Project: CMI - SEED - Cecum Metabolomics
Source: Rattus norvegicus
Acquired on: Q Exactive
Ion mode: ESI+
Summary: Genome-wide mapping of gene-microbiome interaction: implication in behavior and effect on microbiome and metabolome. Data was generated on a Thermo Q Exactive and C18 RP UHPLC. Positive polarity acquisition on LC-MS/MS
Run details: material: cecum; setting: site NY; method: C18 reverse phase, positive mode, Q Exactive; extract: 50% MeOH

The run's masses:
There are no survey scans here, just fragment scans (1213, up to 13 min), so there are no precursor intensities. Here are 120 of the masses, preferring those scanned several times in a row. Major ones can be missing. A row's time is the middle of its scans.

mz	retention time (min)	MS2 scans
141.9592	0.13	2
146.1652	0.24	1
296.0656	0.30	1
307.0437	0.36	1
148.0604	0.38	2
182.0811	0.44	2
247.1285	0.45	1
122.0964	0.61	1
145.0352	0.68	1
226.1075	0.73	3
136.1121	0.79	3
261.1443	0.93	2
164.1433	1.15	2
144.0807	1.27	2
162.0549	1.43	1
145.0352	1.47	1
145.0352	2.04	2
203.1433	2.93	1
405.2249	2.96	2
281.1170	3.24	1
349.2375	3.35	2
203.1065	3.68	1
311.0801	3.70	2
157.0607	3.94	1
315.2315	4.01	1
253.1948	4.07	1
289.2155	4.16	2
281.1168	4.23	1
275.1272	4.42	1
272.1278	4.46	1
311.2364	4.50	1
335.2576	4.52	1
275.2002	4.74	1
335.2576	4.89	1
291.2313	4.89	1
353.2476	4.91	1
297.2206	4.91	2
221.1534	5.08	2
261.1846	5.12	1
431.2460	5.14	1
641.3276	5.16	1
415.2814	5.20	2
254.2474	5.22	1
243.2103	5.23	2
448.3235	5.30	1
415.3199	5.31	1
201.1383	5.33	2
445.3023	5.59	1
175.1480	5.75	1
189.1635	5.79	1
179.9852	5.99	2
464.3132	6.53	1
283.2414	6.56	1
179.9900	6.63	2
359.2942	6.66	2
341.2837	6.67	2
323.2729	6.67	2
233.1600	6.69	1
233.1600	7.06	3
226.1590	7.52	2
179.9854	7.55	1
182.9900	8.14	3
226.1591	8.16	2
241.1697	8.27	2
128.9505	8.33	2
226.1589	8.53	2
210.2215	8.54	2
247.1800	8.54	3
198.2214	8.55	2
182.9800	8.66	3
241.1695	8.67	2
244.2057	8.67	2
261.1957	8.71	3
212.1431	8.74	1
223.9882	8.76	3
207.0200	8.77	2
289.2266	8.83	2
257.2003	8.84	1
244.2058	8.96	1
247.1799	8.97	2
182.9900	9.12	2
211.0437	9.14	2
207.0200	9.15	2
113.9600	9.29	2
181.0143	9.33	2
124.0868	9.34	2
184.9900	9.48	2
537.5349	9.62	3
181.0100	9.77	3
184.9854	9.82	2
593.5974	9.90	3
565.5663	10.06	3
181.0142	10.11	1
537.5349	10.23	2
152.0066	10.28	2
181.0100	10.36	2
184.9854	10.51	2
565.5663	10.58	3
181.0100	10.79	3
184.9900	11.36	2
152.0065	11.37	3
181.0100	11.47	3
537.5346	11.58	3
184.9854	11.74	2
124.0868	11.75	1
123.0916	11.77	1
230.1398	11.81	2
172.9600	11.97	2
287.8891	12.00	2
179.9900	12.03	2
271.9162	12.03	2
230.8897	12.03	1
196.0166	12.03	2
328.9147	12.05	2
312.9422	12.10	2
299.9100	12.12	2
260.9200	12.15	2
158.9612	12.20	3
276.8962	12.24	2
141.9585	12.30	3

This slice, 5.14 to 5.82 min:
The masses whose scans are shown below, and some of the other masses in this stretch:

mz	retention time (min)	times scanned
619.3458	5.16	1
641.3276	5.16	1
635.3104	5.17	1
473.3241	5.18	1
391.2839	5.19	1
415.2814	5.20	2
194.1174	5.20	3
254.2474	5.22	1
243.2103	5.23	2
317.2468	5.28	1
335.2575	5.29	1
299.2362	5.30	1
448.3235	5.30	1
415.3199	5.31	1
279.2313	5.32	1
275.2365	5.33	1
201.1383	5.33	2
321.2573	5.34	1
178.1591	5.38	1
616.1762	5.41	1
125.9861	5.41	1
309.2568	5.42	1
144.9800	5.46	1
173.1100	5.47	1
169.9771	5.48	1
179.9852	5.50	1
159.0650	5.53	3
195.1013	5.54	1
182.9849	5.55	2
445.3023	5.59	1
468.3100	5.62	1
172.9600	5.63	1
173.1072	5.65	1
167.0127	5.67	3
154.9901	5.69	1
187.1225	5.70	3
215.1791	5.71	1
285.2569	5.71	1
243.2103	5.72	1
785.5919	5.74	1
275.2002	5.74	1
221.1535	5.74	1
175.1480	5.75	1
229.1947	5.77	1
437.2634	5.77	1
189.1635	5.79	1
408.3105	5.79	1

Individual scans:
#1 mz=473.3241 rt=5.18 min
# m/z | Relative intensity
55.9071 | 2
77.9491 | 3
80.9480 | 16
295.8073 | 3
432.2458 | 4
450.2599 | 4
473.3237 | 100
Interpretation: Best ion formula, uncertain: C29H45O5+. This scan alone may not settle the call.

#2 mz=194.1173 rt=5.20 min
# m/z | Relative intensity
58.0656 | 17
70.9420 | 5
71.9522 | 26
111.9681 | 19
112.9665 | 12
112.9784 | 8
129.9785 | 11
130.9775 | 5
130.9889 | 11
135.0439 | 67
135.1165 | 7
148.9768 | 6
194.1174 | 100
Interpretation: Likely formula C11H16NO2 ([M]+, ion C11H16NO2+). (p = 0.73).
Fragment ions: m/z 58.0656 C3H8N+ | m/z 135.0439 C8H7O2+ (C3H9N lost) | m/z 135.1165 C10H15+ (CHNO2 lost) | m/z 194.1174 C11H16NO2+ (precursor)
Candidates for C11H16NO2 [M]+, with the chance of each: 0.53 (4-carboxyphenyl)methyl-trimethylazanium, C[N+](C)(C)Cc1ccc(C(=O)O)cc1 | 0.47 none of these

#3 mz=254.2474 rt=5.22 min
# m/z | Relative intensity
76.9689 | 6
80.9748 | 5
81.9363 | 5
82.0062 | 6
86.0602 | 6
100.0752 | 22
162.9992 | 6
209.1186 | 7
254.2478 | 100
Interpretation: Best ion formula, uncertain: C16H32NO+.

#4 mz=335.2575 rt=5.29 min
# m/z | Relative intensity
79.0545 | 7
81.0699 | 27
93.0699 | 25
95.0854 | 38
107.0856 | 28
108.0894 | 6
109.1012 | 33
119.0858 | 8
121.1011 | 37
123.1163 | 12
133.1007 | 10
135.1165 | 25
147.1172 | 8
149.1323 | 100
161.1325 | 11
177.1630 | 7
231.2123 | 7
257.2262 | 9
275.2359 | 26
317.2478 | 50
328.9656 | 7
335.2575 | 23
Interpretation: The ion is C21H35O3+. (p = 1.00).
Fragment ions: m/z 79.0545 C6H7+ | m/z 81.0699 C6H9+ | m/z 93.0699 C7H9+ | m/z 95.0854 C7H11+ | m/z 107.0856 C8H11+ | m/z 109.1012 C8H13+ | m/z 119.0858 C9H11+ | m/z 121.1011 C9H13+ | m/z 123.1163 C9H15+ | m/z 133.1007 C10H13+ | m/z 135.1165 C10H15+ | m/z 147.1172 C11H15+ | m/z 149.1323 C11H17+ | m/z 161.1325 C12H17+ | m/z 177.1630 C13H21+ | m/z 257.2262 C19H29+ (C2H6O3 lost) | m/z 275.2359 C19H31O+ (C2H4O2 lost) | m/z 317.2478 C21H33O2+ (H2O lost) | m/z 335.2575 C21H35O3+ (precursor)

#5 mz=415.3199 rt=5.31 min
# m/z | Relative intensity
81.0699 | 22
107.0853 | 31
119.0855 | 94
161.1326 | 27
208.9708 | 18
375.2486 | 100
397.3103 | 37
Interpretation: The ion is C27H43O3+. (p = 0.99).
Fragment ions: m/z 81.0699 C6H9+ | m/z 107.0853 C8H11+ | m/z 119.0855 C9H11+ | m/z 161.1326 C12H17+ | m/z 397.3103 C27H41O2+ (H2O lost)

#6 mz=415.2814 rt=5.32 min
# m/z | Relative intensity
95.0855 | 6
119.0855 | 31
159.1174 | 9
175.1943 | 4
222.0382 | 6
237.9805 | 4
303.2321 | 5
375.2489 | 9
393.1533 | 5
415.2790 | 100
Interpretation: Fragments with one fitting formula: 159.1174 C12H15+, 119.0855 C9H11+, 95.0855 C7H11+. Candidate ion formulas, none certain: C24H40NaO4+ 0.44. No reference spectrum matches.

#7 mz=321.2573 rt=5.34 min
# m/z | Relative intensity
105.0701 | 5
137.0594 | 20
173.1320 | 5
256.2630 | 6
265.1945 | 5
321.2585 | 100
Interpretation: Best ion formula, uncertain: C24H33+. This scan alone may not settle the call.

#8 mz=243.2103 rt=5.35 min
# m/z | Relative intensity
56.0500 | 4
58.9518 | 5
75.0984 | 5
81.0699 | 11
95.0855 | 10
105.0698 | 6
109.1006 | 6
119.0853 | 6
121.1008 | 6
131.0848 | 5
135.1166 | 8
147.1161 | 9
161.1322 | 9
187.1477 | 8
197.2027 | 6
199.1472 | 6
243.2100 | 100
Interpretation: The ion is C18H27+. (p = 0.97).
Fragment ions: m/z 81.0699 C6H9+ | m/z 95.0855 C7H11+ | m/z 105.0698 C8H9+ | m/z 109.1006 C8H13+ | m/z 119.0853 C9H11+ | m/z 121.1008 C9H13+ | m/z 131.0848 C10H11+ | m/z 135.1166 C10H15+ | m/z 147.1161 C11H15+ (C7H12 lost) | m/z 161.1322 C12H17+ (C6H10 lost) | m/z 187.1477 C14H19+ (C4H8 lost) | m/z 199.1472 C15H19+ (C3H8 lost) | m/z 243.2100 C18H27+ (precursor)

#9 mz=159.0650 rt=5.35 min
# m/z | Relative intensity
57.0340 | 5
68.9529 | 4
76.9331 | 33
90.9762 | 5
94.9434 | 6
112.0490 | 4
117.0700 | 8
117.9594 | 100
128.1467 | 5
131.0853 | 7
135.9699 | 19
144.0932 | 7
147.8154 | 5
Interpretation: Likely inorganic or metal-containing ion. (p = 0.80)

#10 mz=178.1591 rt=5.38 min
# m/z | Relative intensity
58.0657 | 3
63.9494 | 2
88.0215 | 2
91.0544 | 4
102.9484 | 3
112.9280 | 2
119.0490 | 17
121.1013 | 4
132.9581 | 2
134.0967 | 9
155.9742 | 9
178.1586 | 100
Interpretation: Best ion formula, uncertain: C12H20N+.

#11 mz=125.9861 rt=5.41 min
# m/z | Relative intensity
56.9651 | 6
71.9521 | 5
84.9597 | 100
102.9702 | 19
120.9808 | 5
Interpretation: Probably not a sample metabolite as such: calcium adduct ion, CaC3H4NO2+. (p = 0.65)

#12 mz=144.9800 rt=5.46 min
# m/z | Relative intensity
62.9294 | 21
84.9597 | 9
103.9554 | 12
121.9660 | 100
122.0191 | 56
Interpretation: Likely inorganic or metal-containing ion. (p = 0.80)

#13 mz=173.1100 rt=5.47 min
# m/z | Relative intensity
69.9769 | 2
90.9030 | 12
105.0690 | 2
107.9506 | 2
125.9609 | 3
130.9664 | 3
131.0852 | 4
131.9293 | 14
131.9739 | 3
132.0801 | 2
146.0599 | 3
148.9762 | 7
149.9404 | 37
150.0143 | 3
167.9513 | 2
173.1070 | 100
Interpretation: No confident formula. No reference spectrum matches.

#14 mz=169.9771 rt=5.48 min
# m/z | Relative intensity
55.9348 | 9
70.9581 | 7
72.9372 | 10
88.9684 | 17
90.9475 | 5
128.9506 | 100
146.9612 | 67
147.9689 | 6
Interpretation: Likely inorganic or metal-containing ion. (p = 0.80)

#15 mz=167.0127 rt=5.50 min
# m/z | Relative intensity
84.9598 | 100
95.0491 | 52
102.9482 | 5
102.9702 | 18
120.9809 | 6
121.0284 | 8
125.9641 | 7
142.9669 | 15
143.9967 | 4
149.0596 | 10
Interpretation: Likely inorganic or metal-containing ion. (p = 0.80)

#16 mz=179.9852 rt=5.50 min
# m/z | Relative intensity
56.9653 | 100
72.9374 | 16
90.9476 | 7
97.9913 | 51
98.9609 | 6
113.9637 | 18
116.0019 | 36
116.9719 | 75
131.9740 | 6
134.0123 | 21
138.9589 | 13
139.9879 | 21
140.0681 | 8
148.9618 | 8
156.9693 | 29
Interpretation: Likely inorganic or metal-containing ion. (p = 0.80)

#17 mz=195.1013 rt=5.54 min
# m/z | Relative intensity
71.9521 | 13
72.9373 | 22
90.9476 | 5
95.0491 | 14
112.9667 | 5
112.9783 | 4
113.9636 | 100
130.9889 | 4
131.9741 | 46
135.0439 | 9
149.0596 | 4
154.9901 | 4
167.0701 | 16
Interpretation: Likely formula C11H14O3 ([M+H]+, ion C11H15O3+). Much of the strong signal is not assigned to this ion.

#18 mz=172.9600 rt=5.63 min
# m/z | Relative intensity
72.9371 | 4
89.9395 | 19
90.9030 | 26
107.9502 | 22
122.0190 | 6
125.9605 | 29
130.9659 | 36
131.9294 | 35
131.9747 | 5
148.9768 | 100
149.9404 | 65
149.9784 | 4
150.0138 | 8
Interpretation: Likely inorganic or metal-containing ion. (p = 0.80)

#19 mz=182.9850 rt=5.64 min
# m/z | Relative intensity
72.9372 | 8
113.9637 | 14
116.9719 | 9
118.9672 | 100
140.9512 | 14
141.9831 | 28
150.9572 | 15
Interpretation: Likely inorganic or metal-containing ion. (p = 0.80)

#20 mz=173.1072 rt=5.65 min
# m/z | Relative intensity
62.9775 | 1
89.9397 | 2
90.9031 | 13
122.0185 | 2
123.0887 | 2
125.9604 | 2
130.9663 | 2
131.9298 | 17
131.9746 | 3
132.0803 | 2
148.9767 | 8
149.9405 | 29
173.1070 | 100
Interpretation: Likely inorganic or metal-containing ion. (p = 0.80)

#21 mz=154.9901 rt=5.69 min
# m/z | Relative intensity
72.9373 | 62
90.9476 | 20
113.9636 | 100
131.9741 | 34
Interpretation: Likely inorganic or metal-containing ion. (p = 0.80)

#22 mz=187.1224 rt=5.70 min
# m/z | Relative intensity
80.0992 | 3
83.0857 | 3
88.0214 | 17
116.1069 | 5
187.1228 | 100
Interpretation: Best ion formula, uncertain: C12H15N2+. This scan alone may not settle the call.

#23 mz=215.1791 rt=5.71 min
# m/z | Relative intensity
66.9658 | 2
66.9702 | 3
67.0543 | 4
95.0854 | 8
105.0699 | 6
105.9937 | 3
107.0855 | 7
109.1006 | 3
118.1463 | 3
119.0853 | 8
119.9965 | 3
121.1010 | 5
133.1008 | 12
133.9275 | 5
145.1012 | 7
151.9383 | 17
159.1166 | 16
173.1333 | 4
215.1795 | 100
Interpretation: The ion is C16H23+. (p = 1.00).
Fragment ions: m/z 67.0543 C5H7+ | m/z 95.0854 C7H11+ | m/z 105.0699 C8H9+ | m/z 107.0855 C8H11+ | m/z 109.1006 C8H13+ | m/z 119.0853 C9H11+ (C7H12 lost) | m/z 121.1010 C9H13+ (C7H10 lost) | m/z 133.1008 C10H13+ (C6H10 lost) | m/z 145.1012 C11H13+ (C5H10 lost) | m/z 159.1166 C12H15+ (C4H8 lost) | m/z 173.1333 C13H17+ (C3H6 lost) | m/z 215.1795 C16H23+ (precursor)

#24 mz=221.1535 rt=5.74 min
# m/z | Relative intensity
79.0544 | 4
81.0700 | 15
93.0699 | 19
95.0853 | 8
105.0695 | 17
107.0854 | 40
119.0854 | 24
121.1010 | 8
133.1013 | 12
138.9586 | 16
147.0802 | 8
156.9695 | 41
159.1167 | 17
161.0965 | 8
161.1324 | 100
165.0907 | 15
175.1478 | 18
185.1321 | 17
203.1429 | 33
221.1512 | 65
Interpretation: Neutral losses: H2O to 203.1429, 2 H2O to 185.1321, CH2O2 to 175.1478, C2H4O2 to 161.1324. Fragments with one fitting formula: 161.1324 C12H17+, 159.1167 C12H15+, 133.1013 C10H13+, 121.1010 C9H13+, 119.0854 C9H11+, 107.0854 C8H11+, 105.0695 C8H9+, 95.0853 C7H11+, 93.0699 C7H9+, 81.0700 C6H9+. No confident formula. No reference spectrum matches.

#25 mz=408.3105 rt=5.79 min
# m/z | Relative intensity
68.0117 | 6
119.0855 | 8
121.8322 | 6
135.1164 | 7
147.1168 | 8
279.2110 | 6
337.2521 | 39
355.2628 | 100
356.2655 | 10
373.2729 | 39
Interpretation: Likely formula C24H38O4 ([M+NH4]+, ion C24H42NO4+). (p = 0.94). Class: Steroids and steroid derivatives.
Fragment ions: m/z 119.0855 C9H11+ | m/z 135.1164 C10H15+ | m/z 147.1168 C11H15+ | m/z 279.2110 C21H27+ | m/z 337.2521 C24H33O+ | m/z 355.2628 C24H35O2+ (2 H2O + NH3 lost) | m/z 373.2729 C24H37O3+ (H2O + NH3 lost)
Candidates for C24H38O4 [M+NH4]+, with the chance of each: 0.28 12alpha-hydroxy-3-oxo-5beta-cholan-24-oate, CC(CCC(=O)O)C1CCC2C3CCC4CC(=O)CCC4(C)C3CC(O)C12C | 0.21 7alpha-hydroxy-3-oxo-5beta-cholan-24-oate, CC(CCC(=O)O)C1CCC2C3C(O)CC4CC(=O)CCC4(C)C3CCC12C | 0.03 CC(CCC(=O)O)C1CCC2C3CC(=O)C4CC(O)CCC4(C)C3CCC12C | 0.48 none of these

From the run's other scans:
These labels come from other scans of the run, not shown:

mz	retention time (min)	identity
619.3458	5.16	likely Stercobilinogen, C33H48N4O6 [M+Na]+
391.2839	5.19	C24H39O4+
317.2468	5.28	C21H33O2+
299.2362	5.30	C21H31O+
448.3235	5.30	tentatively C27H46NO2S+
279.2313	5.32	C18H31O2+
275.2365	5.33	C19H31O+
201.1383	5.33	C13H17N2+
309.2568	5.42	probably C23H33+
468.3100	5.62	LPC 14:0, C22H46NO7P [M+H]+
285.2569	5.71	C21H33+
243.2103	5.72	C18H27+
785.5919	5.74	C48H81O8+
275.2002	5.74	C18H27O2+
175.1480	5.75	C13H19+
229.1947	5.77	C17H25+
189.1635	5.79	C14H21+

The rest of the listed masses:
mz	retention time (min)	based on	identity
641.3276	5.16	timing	probably [M+2Na-H]+ of the molecule that gives 619.3458 (likely Stercobilinogen)
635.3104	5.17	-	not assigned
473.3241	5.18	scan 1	tentatively C29H45O5+
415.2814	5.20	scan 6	not assigned
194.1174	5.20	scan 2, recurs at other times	probably C11H16NO2 [M]+ (perhaps background, or a peak's tail)
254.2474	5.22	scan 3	tentatively C16H32NO+
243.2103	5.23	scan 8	C18H27+
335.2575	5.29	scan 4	C21H35O3+
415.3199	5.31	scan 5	C27H43O3+
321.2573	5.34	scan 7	tentatively C24H33+
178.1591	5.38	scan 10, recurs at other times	tentatively C12H20N+ (perhaps background, or a peak's tail)
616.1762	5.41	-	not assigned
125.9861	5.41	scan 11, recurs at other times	probably a calcium adduct ion (perhaps background, or a peak's tail)
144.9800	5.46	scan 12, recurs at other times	probably an inorganic or metal-containing ion (perhaps background, or a peak's tail)
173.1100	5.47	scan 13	not assigned
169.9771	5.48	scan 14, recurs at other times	probably an inorganic or metal-containing ion (perhaps background, or a peak's tail)
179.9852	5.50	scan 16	probably an inorganic or metal-containing ion
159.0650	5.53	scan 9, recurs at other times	probably an inorganic or metal-containing ion (perhaps background, or a peak's tail)
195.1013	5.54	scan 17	probably C11H14O3 [M+H]+ (the spectrum may be mixed)
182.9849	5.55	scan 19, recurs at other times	probably an inorganic or metal-containing ion (perhaps background, or a peak's tail)
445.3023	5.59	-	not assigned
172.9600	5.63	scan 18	probably an inorganic or metal-containing ion
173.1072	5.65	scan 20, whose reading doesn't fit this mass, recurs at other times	not assigned (perhaps background, or a peak's tail)
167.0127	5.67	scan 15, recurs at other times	probably an inorganic or metal-containing ion (perhaps background, or a peak's tail)
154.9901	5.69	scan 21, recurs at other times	probably an inorganic or metal-containing ion (perhaps background, or a peak's tail)
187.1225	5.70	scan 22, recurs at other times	tentatively C12H15N2+ (perhaps background, or a peak's tail)
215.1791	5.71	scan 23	C16H23+
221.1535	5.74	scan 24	not assigned
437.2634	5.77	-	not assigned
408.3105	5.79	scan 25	probably C24H38O4 [M+NH4]+

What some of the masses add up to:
- At 5.16 min, 2 masses probably come from one molecule, likely Stercobilinogen (C33H48N4O6): 619.3458 [M+Na]+ and 641.3276 [M+2Na-H]+.